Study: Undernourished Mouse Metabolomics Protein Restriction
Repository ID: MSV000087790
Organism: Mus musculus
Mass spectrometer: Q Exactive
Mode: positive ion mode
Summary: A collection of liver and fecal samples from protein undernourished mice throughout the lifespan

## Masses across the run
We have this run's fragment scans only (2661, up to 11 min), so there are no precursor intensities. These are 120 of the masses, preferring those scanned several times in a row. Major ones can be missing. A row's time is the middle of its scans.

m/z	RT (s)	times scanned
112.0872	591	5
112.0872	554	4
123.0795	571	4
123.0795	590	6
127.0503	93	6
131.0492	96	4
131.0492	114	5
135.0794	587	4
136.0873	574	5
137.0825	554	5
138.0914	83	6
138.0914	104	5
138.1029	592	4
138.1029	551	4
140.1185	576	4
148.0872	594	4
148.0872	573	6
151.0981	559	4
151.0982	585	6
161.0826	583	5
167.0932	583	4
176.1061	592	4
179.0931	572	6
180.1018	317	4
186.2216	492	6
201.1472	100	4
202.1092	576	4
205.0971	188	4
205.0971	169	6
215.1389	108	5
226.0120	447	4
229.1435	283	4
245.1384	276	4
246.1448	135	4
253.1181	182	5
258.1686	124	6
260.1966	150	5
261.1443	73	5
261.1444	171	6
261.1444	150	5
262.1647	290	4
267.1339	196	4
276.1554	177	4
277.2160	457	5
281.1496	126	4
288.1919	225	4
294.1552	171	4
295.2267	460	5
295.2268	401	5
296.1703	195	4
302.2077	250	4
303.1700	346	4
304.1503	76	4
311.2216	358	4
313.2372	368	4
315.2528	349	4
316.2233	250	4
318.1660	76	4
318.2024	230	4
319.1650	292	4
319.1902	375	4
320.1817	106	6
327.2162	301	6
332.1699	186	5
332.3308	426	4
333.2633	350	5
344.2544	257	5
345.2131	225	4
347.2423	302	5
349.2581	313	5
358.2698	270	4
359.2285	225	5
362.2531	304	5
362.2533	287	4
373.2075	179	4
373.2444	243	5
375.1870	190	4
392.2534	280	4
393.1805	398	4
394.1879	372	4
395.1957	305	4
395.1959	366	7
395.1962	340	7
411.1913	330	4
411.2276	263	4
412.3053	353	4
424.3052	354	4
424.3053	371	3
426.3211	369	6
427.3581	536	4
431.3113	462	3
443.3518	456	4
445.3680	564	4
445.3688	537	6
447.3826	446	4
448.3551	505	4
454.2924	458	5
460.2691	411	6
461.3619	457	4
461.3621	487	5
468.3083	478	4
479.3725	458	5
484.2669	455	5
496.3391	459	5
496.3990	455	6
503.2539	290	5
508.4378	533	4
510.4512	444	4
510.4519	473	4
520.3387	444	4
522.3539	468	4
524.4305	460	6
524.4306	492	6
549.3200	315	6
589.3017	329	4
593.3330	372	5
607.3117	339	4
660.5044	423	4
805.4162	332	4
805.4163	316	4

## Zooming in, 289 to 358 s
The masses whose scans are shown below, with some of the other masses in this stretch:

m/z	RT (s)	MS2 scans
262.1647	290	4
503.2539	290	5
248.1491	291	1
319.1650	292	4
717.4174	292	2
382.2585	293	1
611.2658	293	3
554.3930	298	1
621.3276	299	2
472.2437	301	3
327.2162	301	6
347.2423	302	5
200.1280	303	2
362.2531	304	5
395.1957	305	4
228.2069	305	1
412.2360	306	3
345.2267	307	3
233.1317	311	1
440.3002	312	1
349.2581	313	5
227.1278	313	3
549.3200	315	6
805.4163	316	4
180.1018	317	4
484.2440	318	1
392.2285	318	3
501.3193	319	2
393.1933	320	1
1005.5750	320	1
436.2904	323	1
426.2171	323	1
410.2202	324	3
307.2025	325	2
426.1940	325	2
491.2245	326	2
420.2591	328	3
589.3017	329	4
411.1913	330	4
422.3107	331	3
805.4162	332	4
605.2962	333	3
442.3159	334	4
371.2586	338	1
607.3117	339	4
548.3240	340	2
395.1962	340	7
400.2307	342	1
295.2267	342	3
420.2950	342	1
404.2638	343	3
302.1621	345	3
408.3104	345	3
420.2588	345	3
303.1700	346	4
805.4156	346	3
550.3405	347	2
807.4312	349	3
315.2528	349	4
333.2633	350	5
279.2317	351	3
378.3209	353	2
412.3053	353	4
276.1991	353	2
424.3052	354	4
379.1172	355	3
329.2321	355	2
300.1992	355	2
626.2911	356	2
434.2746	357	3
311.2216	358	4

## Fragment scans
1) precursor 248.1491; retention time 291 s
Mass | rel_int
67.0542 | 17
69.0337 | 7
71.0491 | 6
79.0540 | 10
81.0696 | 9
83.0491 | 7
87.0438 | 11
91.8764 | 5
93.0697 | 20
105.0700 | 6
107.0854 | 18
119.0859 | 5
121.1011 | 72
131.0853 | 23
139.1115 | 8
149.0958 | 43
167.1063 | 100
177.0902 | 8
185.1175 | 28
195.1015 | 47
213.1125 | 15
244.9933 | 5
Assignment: Ion C11H22NO5+, likely [M+NH4]+ of C11H18O5; structure open.
Peaks:
67.0542 C5H7+ loss of C6H15NO5
69.0337 C4H5O+ loss of C7H17NO4
71.0491 C4H7O+ loss of C7H15NO4
79.0540 C6H7+
81.0696 C6H9+ loss of C5H13NO5
83.0491 C5H7O+ loss of C6H15NO4
87.0438 C4H7O2+ loss of C7H15NO3
93.0697 C7H9+
105.0700 C8H9+
107.0854 C8H11+
119.0859 C9H11+
121.1011 C9H13+
131.0853 C10H11+
139.1115 C9H15O+ loss of C2H7NO4
149.0958 C10H13O+
167.1063 C10H15O2+
177.0902 C11H13O2+
185.1175 C10H17O3+ loss of CH5NO2
195.1015 C11H15O3+ loss of 2 H2O + NH3
213.1125 C11H17O4+ loss of H2O + NH3

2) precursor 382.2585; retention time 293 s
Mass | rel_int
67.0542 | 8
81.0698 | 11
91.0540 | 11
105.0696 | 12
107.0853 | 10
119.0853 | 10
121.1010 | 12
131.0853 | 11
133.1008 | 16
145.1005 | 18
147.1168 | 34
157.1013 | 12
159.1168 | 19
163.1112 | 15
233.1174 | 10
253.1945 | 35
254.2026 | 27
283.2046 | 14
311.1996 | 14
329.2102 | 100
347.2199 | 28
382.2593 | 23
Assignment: Ion C21H36NO5+, likely [M+NH4]+ of C21H32O5; structure open. Class: Steroids and steroid derivatives.
Peaks:
67.0542 C5H7+
81.0698 C6H9+
91.0540 C7H7+
105.0696 C8H9+
107.0853 C8H11+
119.0853 C9H11+
121.1010 C9H13+
131.0853 C10H11+
133.1008 C10H13+
145.1005 C11H13+
147.1168 C11H15+
157.1013 C12H13+
159.1168 C12H15+
163.1112 C11H15O+
253.1945 C19H25+
254.2026 C19H26+•
283.2046 C20H27O+
311.1996 C21H27O2+
329.2102 C21H29O3+ loss of 2 H2O + NH3
347.2199 C21H31O4+ loss of H2O + NH3
382.2593 C21H36NO5+ (precursor)

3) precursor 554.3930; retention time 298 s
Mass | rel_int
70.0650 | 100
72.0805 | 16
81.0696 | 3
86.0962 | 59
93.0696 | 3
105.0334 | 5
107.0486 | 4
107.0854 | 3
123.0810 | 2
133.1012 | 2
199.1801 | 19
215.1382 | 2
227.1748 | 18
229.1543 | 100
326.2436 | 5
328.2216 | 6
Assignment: Ion C28H52N5O6+, likely [M+H]+ of C28H51N5O6; structure open. Class: Polypeptides.
Peaks:
70.0650 C4H8N+
72.0805 C4H10N+
86.0962 C5H12N+
105.0334 C7H5O+
107.0486 C7H7O+
199.1801 C11H23N2O+
227.1748 C12H23N2O2+
229.1543 C11H21N2O3+
326.2436 C17H32N3O3+
328.2216 C16H30N3O4+

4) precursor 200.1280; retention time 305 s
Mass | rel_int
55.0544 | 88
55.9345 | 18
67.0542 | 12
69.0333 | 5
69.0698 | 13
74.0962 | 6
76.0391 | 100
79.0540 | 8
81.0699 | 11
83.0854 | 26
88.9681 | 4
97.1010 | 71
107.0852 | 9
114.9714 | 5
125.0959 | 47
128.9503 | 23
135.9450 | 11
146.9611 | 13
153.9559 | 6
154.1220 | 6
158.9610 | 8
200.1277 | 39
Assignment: The ion is C10H18NO3+. Class: Carboxylic acids and derivatives.
Peaks:
55.0544 C4H7+ loss of C6H11NO3
67.0542 C5H7+ loss of C5H11NO3
69.0333 C4H5O+ loss of C6H13NO2
69.0698 C5H9+ loss of C5H9NO3
74.0962 C4H12N+ loss of C6H6O3
76.0391 C2H6NO2+ loss of C8H12O
79.0540 C6H7+ loss of C4H11NO3
81.0699 C6H9+ loss of C4H9NO3
83.0854 C6H11+ loss of C4H7NO3
97.1010 C7H13+ loss of C3H5NO3
107.0852 C8H11+ loss of C2H7NO3
125.0959 C8H13O+ loss of C2H5NO2
154.1220 C9H16NO+ loss of CH2O2
200.1277 C10H18NO3+ (precursor)

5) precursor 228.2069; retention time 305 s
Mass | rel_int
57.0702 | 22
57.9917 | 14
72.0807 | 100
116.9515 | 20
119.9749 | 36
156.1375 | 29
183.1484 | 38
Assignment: The ion is C12H26N3O+.
Peaks:
57.0702 C4H9+ loss of C8H17N3O
72.0807 C4H10N+ loss of C8H16N2O
156.1375 C9H18NO+ loss of C3H8N2
183.1484 C10H19N2O+ loss of C2H7N

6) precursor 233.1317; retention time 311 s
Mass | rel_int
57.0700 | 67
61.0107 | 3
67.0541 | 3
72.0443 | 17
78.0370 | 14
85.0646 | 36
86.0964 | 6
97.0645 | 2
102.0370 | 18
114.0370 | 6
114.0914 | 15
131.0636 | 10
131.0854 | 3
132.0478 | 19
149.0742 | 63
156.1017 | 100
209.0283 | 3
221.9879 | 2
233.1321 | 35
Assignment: Ion C10H21N2O2S+, likely [M+H]+ of C10H20N2O2S; structure open. Class: Carboxylic acids and derivatives.
Peaks:
57.0700 C4H9+ loss of C6H12N2O2S
72.0443 C3H6NO+ loss of C7H15NOS
78.0370 C2H8NS+ loss of C8H13NO2
85.0646 C5H9O+ loss of C5H12N2OS
86.0964 C5H12N+ loss of C5H9NO2S
102.0370 C4H8NS+ loss of C6H13NO2
114.0370 C5H8NS+ loss of C5H13NO2
114.0914 C6H12NO+ loss of C4H9NOS
131.0636 C5H11N2S+ loss of C5H10O2
132.0478 C5H10NOS+ loss of C5H11NO
149.0742 C5H13N2OS+ loss of C5H8O
156.1017 C8H14NO2+ loss of C2H7NS
233.1321 C10H21N2O2S+ (precursor)
Candidates for C10H20N2O2S [M+H]+, with the chance of each:
15% CCC(C)C(=O)NCCC(=O)NCCS (in silico)
85% something else

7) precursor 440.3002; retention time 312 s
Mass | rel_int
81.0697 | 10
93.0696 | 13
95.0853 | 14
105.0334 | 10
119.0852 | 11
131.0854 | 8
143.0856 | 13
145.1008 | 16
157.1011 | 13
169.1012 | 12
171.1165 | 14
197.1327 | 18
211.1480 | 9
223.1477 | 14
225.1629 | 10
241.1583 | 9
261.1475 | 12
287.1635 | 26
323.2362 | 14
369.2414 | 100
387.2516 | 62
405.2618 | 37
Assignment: Level 3: related to the [M+NH4]+ ion of 3-Dehydrocholic acid, CC(CCC(=O)O)C1CCC2C3C(O)CC4CC(=O)CCC4(C)C3CC(O)C12C, with +O (+15.9949 Da). Likely C24H38O6, observed as [M+NH4]+. Treat the relationship as a lead only.
Peaks:
81.0697 C6H9+
93.0696 C7H9+
95.0853 C7H11+
119.0852 C9H11+
131.0854 C10H11+
143.0856 C11H11+
145.1008 C11H13+
157.1011 C12H13+
169.1012 C13H13+
171.1165 C13H15+
197.1327 C15H17+
211.1480 C16H19+
369.2414 C24H33O3+
387.2516 C24H35O4+ loss of 2 H2O + NH3

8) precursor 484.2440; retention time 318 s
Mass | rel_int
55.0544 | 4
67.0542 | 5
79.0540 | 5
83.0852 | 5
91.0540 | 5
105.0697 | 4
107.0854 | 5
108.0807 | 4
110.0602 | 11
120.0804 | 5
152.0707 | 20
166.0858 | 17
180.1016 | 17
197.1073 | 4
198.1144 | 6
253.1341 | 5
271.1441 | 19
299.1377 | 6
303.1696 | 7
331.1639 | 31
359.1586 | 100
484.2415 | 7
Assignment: Ion C26H34N3O6+, likely [M+H]+ of C26H33N3O6; structure open. Class: Tetrapyrroles and derivatives.
Peaks:
67.0542 C5H7+
79.0540 C6H7+
83.0852 C6H11+
91.0540 C7H7+
107.0854 C8H11+
108.0807 C7H10N+
110.0602 C6H8NO+
120.0804 C8H10N+
152.0707 C8H10NO2+
166.0858 C9H12NO2+
180.1016 C10H14NO2+
253.1341 C16H17N2O+
271.1441 C16H19N2O2+
299.1377 C17H19N2O3+ loss of C9H15NO3
303.1696 C17H23N2O3+ loss of C9H11NO3
331.1639 C18H23N2O4+ loss of C8H11NO2
359.1586 C19H23N2O5+ loss of C7H11NO
484.2415 C26H34N3O6+ (precursor)

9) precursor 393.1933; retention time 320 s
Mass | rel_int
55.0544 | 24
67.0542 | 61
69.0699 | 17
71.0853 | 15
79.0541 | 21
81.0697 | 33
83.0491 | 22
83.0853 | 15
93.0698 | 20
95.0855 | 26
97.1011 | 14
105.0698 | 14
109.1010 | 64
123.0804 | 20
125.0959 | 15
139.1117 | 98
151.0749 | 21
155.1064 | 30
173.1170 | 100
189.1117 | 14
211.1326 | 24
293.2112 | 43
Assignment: Best ion formula, uncertain: C18H33O7S+. This ion alone may not settle the call.
Peaks:
55.0544 C4H7+
67.0542 C5H7+
69.0699 C5H9+
71.0853 C5H11+
79.0541 C6H7+
81.0697 C6H9+
83.0491 C5H7O+
83.0853 C6H11+
93.0698 C7H9+
95.0855 C7H11+
97.1011 C7H13+
105.0698 C8H9+
109.1010 C8H13+
123.0804 C8H11O+
125.0959 C8H13O+
139.1117 C9H15O+
151.0749 C9H11O2+
155.1064 C9H15O2+
173.1170 C9H17O3+
189.1117 C9H17O4+
211.1326 C12H19O3+ loss of C6H14O4S
293.2112 C18H29O3+

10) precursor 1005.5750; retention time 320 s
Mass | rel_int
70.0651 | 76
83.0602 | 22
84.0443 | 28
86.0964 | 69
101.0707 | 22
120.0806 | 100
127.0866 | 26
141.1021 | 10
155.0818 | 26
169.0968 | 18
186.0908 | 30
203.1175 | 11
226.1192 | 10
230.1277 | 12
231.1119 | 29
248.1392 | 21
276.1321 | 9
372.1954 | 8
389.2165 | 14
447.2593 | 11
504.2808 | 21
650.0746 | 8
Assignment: Fragments with one fitting formula: 169.0968 C8H13N2O2+, 155.0818 C7H11N2O2+, 141.1021 C7H13N2O+, 127.0866 C6H11N2O+, 120.0806 C8H10N+, 101.0707 C4H9N2O+, 86.0964 C5H12N+, 84.0443 C4H6NO+, 83.0602 C4H7N2+, 70.0651 C4H8N+.

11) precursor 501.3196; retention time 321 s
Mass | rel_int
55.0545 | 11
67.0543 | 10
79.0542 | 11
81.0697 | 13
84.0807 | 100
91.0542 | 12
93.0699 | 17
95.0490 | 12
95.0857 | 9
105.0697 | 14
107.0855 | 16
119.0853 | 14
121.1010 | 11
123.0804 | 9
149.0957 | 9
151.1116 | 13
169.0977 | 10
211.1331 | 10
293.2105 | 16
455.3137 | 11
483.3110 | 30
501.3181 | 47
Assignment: Precursor loses CH2O2 to 455.3137. Fragments with one fitting formula: 151.1116 C10H15O+, 149.0957 C10H13O+, 123.0804 C8H11O+, 121.1010 C9H13+, 119.0853 C9H11+, 107.0855 C8H11+, 105.0697 C8H9+, 95.0857 C7H11+, 95.0490 C6H7O+, 93.0699 C7H9+, 91.0542 C7H7+, 84.0807 C5H10N+, 81.0697 C6H9+, 79.0542 C6H7+, 67.0543 C5H7+, 55.0545 C4H7+.

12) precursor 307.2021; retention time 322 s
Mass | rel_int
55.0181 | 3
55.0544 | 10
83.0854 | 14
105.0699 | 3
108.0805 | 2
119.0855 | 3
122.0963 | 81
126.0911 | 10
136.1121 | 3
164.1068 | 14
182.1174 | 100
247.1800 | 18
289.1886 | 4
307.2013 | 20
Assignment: Best ion formula, uncertain: C17H27N2O3+.
Peaks:
55.0544 C4H7+
83.0854 C6H11+
122.0963 C8H12N+ loss of C9H15NO3
126.0911 C7H12NO+ loss of C10H15NO2
164.1068 C10H14NO+ loss of C7H13NO2
182.1174 C10H16NO2+ loss of C7H11NO
247.1800 C15H23N2O+ loss of C2H4O2
307.2013 C17H27N2O3+ (precursor)

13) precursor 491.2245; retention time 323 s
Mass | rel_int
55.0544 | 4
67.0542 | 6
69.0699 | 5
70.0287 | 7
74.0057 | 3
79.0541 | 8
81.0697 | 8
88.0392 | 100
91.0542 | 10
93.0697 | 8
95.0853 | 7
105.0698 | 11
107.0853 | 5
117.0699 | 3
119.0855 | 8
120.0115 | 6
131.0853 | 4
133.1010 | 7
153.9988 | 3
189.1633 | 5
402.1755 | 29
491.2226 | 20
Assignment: Ion C22H39N2O6S2+, likely [M+H]+ of C22H38N2O6S2; structure open.
Peaks:
55.0544 C4H7+
67.0542 C5H7+
69.0699 C5H9+
70.0287 C3H4NO+
79.0541 C6H7+
81.0697 C6H9+
88.0392 C3H6NO2+
91.0542 C7H7+
93.0697 C7H9+
95.0853 C7H11+
105.0698 C8H9+
107.0853 C8H11+
119.0855 C9H11+
120.0115 C3H6NO2S+
131.0853 C10H11+
133.1010 C10H13+
189.1633 C14H21+
402.1755 C19H32NO4S2+ loss of C3H7NO2
491.2226 C22H39N2O6S2+ (precursor)

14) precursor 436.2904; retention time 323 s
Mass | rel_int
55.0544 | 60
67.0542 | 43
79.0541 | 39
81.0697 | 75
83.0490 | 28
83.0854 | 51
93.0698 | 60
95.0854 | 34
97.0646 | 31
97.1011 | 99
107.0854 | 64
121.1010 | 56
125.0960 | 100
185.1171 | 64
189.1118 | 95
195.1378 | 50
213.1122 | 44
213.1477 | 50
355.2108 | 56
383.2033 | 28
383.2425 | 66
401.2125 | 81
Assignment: Ion C21H42NO8+, likely [M+NH4]+ of C21H38O8; structure open. Class: Fatty Acyls.
Peaks:
55.0544 C4H7+
67.0542 C5H7+
79.0541 C6H7+
81.0697 C6H9+
83.0490 C5H7O+
83.0854 C6H11+
93.0698 C7H9+
95.0854 C7H11+
97.0646 C6H9O+
97.1011 C7H13+
107.0854 C8H11+
121.1010 C9H13+
125.0960 C8H13O+
185.1171 C10H17O3+
189.1118 C9H17O4+
195.1378 C12H19O2+
213.1122 C11H17O4+
213.1477 C12H21O3+
355.2108 C19H31O6+
383.2425 C21H35O6+ loss of 2 H2O + NH3

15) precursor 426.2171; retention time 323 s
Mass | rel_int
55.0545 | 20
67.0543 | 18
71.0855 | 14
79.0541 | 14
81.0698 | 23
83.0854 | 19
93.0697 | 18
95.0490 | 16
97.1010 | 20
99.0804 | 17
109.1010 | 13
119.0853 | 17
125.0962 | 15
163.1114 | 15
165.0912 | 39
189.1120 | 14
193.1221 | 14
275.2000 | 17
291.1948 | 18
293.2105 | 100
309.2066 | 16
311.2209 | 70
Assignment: Fragments with one fitting formula: 165.0912 C10H13O2+, 163.1114 C11H15O+, 125.0962 C8H13O+, 119.0853 C9H11+, 109.1010 C8H13+, 99.0804 C6H11O+, 97.1010 C7H13+, 95.0490 C6H7O+, 93.0697 C7H9+, 83.0854 C6H11+, 81.0698 C6H9+, 79.0541 C6H7+, 71.0855 C5H11+, 67.0543 C5H7+, 55.0545 C4H7+.

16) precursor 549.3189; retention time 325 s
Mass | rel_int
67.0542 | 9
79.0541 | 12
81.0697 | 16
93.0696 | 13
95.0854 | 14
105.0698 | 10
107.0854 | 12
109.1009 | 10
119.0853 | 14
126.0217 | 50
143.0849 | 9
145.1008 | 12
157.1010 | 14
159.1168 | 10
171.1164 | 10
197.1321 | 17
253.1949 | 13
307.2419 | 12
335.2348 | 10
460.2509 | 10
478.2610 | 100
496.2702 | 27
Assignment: Tentatively CC(CC(O)C(=O)NCCS(=O)(=O)O)C1CCC2C3C(O)CC4CC(O)CCC4(C)C3CC(O)C12C or a related isomer (C26H45NO8S, [M+NH4]+). Class: Steroids and steroid derivatives.
Peaks:
67.0542 C5H7+
79.0541 C6H7+
81.0697 C6H9+
93.0696 C7H9+
95.0854 C7H11+
105.0698 C8H9+
107.0854 C8H11+
109.1009 C8H13+
119.0853 C9H11+
126.0217 C2H8NO3S+
143.0849 C11H11+
145.1008 C11H13+
157.1010 C12H13+
159.1168 C12H15+
171.1164 C13H15+
197.1321 C15H17+
253.1949 C19H25+
335.2348 C16H35N2O3S+
460.2509 C26H38NO4S+
478.2610 C26H40NO5S+
496.2702 C26H42NO6S+ loss of 2 H2O + NH3
Candidates for C26H45NO8S [M+NH4]+, with the chance of each:
25% CC(CC(O)C(=O)NCCS(=O)(=O)O)C1CCC2C3C(O)CC4CC(O)CCC4(C)C3CC(O)C12C
7% CC(CC(O)C(=O)NCCS(=O)(=O)O)C1CC(O)C2C3C(O)CC4CC(O)CCC4(C)C3CCC12C
68% something else

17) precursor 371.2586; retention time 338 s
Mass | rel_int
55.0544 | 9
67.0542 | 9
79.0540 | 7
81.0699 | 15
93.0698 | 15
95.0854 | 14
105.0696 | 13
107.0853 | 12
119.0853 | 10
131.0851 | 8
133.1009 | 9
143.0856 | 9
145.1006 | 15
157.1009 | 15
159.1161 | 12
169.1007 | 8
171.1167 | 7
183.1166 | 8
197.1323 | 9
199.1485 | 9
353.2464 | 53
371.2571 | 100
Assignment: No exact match. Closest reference: Gitoxigenin, CC12CCC(O)CC1CCC1C2CCC2(C)C(C3=CC(=O)OC3)C(O)CC12O ([M+H-H2O]+ 373.2373), shifted by -1.9793 (+CH2 -O). Ion formula C24H35O3+. The link is tentative.
Peaks:
67.0542 C5H7+
79.0540 C6H7+
81.0699 C6H9+
93.0698 C7H9+
95.0854 C7H11+
105.0696 C8H9+
107.0853 C8H11+
119.0853 C9H11+
131.0851 C10H11+
133.1009 C10H13+
143.0856 C11H11+
145.1006 C11H13+
157.1009 C12H13+
159.1161 C12H15+
169.1007 C13H13+
171.1167 C13H15+
183.1166 C14H15+ loss of C10H20O3
197.1323 C15H17+ loss of C9H18O3
199.1485 C15H19+ loss of C9H16O3
353.2464 C24H33O2+ loss of H2O
371.2571 C24H35O3+ (precursor)

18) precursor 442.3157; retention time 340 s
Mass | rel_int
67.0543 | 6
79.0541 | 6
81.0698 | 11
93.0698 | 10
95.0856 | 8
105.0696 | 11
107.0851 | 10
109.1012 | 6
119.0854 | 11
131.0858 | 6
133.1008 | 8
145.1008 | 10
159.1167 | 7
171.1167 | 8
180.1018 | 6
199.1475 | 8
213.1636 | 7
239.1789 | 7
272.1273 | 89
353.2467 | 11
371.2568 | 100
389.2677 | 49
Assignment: Ion C24H44NO6+, likely [M+NH4]+ of C24H40O6; structure open. Class: Steroids and steroid derivatives.
Peaks:
67.0543 C5H7+
79.0541 C6H7+
81.0698 C6H9+
93.0698 C7H9+
95.0856 C7H11+
105.0696 C8H9+
107.0851 C8H11+
109.1012 C8H13+
119.0854 C9H11+
131.0858 C10H11+
133.1008 C10H13+
145.1008 C11H13+
159.1167 C12H15+
171.1167 C13H15+
180.1018 C10H14NO2+
199.1475 C15H19+
213.1636 C16H21+
239.1789 C18H23+
353.2467 C24H33O2+
371.2568 C24H35O3+
389.2677 C24H37O4+ loss of 2 H2O + NH3
Candidates for C24H40O6 [M+NH4]+, with the chance of each:
15% alpha-Phocaecholic acid, CC(CC(O)C(=O)O)C1CCC2C3C(O)CC4CC(O)CCC4(C)C3CC(O)C12C
8% CC(CC(O)C(=O)O)C1CC(O)C2C3C(O)CC4CC(O)CCC4(C)C3CCC12C
6% CC(CCC(=O)O)C1(O)CCC2C3C(O)CC4CC(O)CCC4(C)C3CC(O)C21C
4% 1beta-Hydroxycholic acid, CC(CCC(=O)O)C1CCC2C3C(O)CC4CC(O)CC(O)C4(C)C3CC(O)C12C
3% 1b,3a,7b-Trihydroxy-5b-cholanoic acid, CC12CCC3C(C(O)CC4CC(O)CC(O)C43C)C1CCC2C(O)CCCC(=O)O
64% something else

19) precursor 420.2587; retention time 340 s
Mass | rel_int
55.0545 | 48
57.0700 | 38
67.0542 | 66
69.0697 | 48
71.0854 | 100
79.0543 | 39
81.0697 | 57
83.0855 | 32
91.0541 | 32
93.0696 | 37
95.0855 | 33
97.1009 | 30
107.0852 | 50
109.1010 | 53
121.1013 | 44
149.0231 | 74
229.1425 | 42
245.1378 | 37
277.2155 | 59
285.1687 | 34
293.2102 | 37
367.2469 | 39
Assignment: Ion C20H38NO8+, likely [M+NH4]+ of C20H34O8; structure open. This scan alone may not settle the call.
Peaks:
55.0545 C4H7+
57.0700 C4H9+
67.0542 C5H7+
69.0697 C5H9+
71.0854 C5H11+
79.0543 C6H7+
81.0697 C6H9+
83.0855 C6H11+
91.0541 C7H7+
93.0696 C7H9+
95.0855 C7H11+
97.1009 C7H13+
107.0852 C8H11+
109.1010 C8H13+
121.1013 C9H13+
149.0231 C8H5O3+
229.1425 C12H21O4+ loss of C8H17NO4
245.1378 C12H21O5+ loss of C8H17NO3
277.2155 C18H29O2+
285.1687 C15H25O5+ loss of C5H13NO3
293.2102 C18H29O3+
Candidates for C20H34O8 [M+NH4]+, with the chance of each:
12% 5S-HETE di-endoperoxide, CCCCCC(O)CCC1OOC(C=CC(O)CCCC(=O)O)C2CC1OO2
88% something else

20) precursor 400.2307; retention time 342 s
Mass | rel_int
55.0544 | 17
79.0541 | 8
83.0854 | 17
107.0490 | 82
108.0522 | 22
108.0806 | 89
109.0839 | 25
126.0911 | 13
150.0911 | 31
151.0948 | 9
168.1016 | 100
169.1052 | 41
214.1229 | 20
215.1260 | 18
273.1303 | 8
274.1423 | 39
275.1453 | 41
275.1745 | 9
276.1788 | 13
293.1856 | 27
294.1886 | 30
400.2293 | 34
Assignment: Ranked ion formulas (unconfirmed): C18H35NNaO7+, score 0.15; C24H34NO2S+, score 0.13. Fragments with one fitting formula: 150.0911 C9H12NO+, 126.0911 C7H12NO+, 108.0806 C7H10N+, 107.0490 C7H7O+, 83.0854 C6H11+, 79.0541 C6H7+, 55.0544 C4H7+.

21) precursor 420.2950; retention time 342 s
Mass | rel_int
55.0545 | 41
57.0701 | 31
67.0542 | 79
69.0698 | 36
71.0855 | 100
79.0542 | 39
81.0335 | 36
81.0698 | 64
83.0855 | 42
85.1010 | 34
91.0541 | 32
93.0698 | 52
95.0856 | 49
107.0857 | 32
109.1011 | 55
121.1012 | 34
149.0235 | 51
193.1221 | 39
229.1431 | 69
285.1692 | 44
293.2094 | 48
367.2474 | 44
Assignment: Best ion formula, uncertain: C21H42NO7+. This scan alone may not settle the call.
Peaks:
55.0545 C4H7+
57.0701 C4H9+
67.0542 C5H7+
69.0698 C5H9+
71.0855 C5H11+
79.0542 C6H7+
81.0335 C5H5O+
81.0698 C6H9+
83.0855 C6H11+
85.1010 C6H13+
91.0541 C7H7+
93.0698 C7H9+
95.0856 C7H11+
107.0857 C8H11+
109.1011 C8H13+
121.1012 C9H13+
149.0235 C8H5O3+
193.1221 C12H17O2+
229.1431 C12H21O4+ loss of C9H21NO3
367.2474 C21H35O5+ loss of 2 H2O + NH3

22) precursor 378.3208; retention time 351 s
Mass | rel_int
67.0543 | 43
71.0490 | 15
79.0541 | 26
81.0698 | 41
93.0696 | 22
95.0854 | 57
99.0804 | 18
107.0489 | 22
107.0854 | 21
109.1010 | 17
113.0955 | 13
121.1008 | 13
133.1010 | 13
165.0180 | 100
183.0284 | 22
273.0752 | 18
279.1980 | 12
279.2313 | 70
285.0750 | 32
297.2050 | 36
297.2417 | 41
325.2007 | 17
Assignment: Ion C20H44NO5+, likely [M+NH4]+ of C20H40O5; structure open.
Peaks:
67.0543 C5H7+
71.0490 C4H7O+
79.0541 C6H7+
81.0698 C6H9+
93.0696 C7H9+
95.0854 C7H11+
99.0804 C6H11O+
107.0489 C7H7O+
107.0854 C8H11+
109.1010 C8H13+
113.0955 C7H13O+
121.1008 C9H13+
133.1010 C10H13+
279.2313 C18H31O2+
297.2417 C18H33O3+

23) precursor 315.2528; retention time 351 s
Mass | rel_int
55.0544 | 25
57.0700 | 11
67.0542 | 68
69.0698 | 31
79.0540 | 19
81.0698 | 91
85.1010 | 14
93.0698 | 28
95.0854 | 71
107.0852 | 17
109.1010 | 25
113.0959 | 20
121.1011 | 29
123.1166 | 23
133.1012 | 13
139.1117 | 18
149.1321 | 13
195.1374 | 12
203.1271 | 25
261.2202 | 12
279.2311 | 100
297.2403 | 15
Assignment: Tentatively the lipid FA 18:1;O2 (C18H34O4, [M+H]+).
Peaks:
55.0544 C4H7+
57.0700 C4H9+
67.0542 C5H7+
69.0698 C5H9+
79.0540 C6H7+
81.0698 C6H9+
85.1010 C6H13+
93.0698 C7H9+
95.0854 C7H11+
107.0852 C8H11+
109.1010 C8H13+
113.0959 C7H13O+
121.1011 C9H13+
123.1166 C9H15+ loss of C9H20O4
133.1012 C10H13+
139.1117 C9H15O+ loss of C9H20O3
149.1321 C11H17+
203.1271 C10H19O4+ loss of C8H16
261.2202 C18H29O+ loss of 3 H2O
279.2311 C18H31O2+ loss of 2 H2O

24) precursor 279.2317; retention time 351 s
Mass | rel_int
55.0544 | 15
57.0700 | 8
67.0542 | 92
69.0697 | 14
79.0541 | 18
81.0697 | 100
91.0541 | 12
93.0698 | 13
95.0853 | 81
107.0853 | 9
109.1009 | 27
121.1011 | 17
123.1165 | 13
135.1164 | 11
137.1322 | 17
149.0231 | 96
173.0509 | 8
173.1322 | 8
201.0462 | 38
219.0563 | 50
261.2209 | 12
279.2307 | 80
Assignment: Comes out with scan 23, and together they fit one molecule, C18H34O4, as [M+H]+ there and [M+H-2H2O]+ here. From this scan alone: Tentatively the lipid FA 18:2;O (C18H32O3, [M+H-H2O]+).
Peaks:
55.0544 C4H7+
57.0700 C4H9+
67.0542 C5H7+
69.0697 C5H9+
79.0541 C6H7+
81.0697 C6H9+ loss of C12H22O2
91.0541 C7H7+ loss of C11H24O2
93.0698 C7H9+ loss of C11H22O2
95.0853 C7H11+ loss of C11H20O2
107.0853 C8H11+ loss of C10H20O2
109.1009 C8H13+ loss of C10H18O2
121.1011 C9H13+ loss of C9H18O2
123.1165 C9H15+ loss of C9H16O2
135.1164 C10H15+ loss of C8H16O2
137.1322 C10H17+ loss of C8H14O2
261.2209 C18H29O+ loss of H2O
279.2307 C18H31O2+ (precursor)

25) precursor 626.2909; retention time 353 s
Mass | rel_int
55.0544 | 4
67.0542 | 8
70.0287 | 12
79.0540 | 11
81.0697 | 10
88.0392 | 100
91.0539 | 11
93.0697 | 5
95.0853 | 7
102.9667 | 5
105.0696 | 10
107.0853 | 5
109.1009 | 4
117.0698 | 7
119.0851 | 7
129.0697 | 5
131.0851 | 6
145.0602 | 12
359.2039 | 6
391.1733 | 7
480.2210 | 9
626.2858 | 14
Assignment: Ranked ion formulas (unconfirmed): C29H44N3O12+, score 0.14. Fragments with one fitting formula: 145.0602 C5H9N2O3+, 131.0851 C10H11+, 119.0851 C9H11+, 117.0698 C9H9+, 107.0853 C8H11+, 105.0696 C8H9+, 95.0853 C7H11+, 91.0539 C7H7+, 88.0392 C3H6NO2+, 81.0697 C6H9+, 79.0540 C6H7+, 70.0287 C3H4NO+, 67.0542 C5H7+.

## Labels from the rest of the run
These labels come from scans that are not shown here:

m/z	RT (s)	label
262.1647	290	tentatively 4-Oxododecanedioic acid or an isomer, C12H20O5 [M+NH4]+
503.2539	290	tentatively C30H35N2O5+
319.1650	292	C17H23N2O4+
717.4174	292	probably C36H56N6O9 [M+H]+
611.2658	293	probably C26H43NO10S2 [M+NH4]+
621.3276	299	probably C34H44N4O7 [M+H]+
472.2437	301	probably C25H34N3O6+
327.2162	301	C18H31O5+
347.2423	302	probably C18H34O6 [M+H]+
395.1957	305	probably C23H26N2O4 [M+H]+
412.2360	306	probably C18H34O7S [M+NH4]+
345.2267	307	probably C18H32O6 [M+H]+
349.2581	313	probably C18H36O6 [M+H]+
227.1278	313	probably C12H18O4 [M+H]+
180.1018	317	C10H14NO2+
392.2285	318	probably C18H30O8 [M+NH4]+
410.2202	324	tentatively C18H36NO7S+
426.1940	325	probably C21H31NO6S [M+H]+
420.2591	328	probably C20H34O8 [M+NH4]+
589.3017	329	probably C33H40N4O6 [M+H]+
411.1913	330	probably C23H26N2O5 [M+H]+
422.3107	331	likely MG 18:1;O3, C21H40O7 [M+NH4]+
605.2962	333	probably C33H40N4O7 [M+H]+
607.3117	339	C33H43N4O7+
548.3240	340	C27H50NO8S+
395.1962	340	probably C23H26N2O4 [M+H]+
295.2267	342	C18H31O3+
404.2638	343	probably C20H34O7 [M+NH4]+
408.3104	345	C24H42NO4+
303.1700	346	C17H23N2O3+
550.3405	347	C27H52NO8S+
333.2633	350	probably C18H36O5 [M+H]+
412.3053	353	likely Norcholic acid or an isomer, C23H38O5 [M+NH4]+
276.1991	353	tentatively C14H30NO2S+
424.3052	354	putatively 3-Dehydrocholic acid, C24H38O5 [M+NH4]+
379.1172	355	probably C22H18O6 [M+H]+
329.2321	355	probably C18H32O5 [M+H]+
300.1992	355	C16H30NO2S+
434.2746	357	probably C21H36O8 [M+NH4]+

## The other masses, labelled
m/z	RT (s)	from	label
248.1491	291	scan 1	probably C11H18O5 [M+NH4]+
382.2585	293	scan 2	probably C21H32O5 [M+NH4]+
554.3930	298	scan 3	probably C28H51N5O6 [M+H]+
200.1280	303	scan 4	C10H18NO3+
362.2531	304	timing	probably [M+NH4]+ of the molecule that gives 345.2267 (C18H32O6)
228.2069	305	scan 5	C12H26N3O+
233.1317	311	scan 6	probably C10H20N2O2S [M+H]+
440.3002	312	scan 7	probably C24H38O6 [M+NH4]+
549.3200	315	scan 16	tentatively CC(CC(O)C(=O)NCCS(=O)(=O)O)C1CCC2C3C(O)CC4CC(O)CCC4(C)C3CC(O)C12C or an isomer, C26H45NO8S [M+NH4]+
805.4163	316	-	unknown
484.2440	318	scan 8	probably C26H33N3O6 [M+H]+
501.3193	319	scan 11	unknown
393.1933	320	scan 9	tentatively C18H33O7S+
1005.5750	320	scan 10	unknown
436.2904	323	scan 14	probably C21H38O8 [M+NH4]+
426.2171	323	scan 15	unknown
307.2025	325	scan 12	tentatively C17H27N2O3+
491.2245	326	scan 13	probably C22H38N2O6S2 [M+H]+
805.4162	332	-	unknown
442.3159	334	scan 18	probably C24H40O6 [M+NH4]+
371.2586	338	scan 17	C24H35O3+
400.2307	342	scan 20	unknown
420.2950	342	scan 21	tentatively C21H42NO7+
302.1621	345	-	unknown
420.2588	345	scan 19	probably C20H34O8 [M+NH4]+
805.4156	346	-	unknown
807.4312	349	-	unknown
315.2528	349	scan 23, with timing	tentatively FA 18:1;O2, C18H34O4 [M+H]+, though it may just be [M+H-H2O]+ of the molecule that gives 333.2633 (C18H36O5)
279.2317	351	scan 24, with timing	tentatively FA 18:2;O, C18H32O3 [M+H-H2O]+, though it may just be [M+H-2H2O]+ of the molecule that gives 315.2528 (tentatively FA 18:1;O2)
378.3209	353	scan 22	probably C20H40O5 [M+NH4]+
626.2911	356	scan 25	unknown
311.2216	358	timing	probably [M+H-H2O]+ of the molecule that gives 329.2321 (C18H32O5)

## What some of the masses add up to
- At 307 s, 2 masses probably come from one molecule, C18H32O6: 345.2267 [M+H]+ and 362.2531 [M+NH4]+.
- At 355 s, 2 masses probably come from one molecule, C18H32O5: 329.2321 [M+H]+ and 311.2216 [M+H-H2O]+.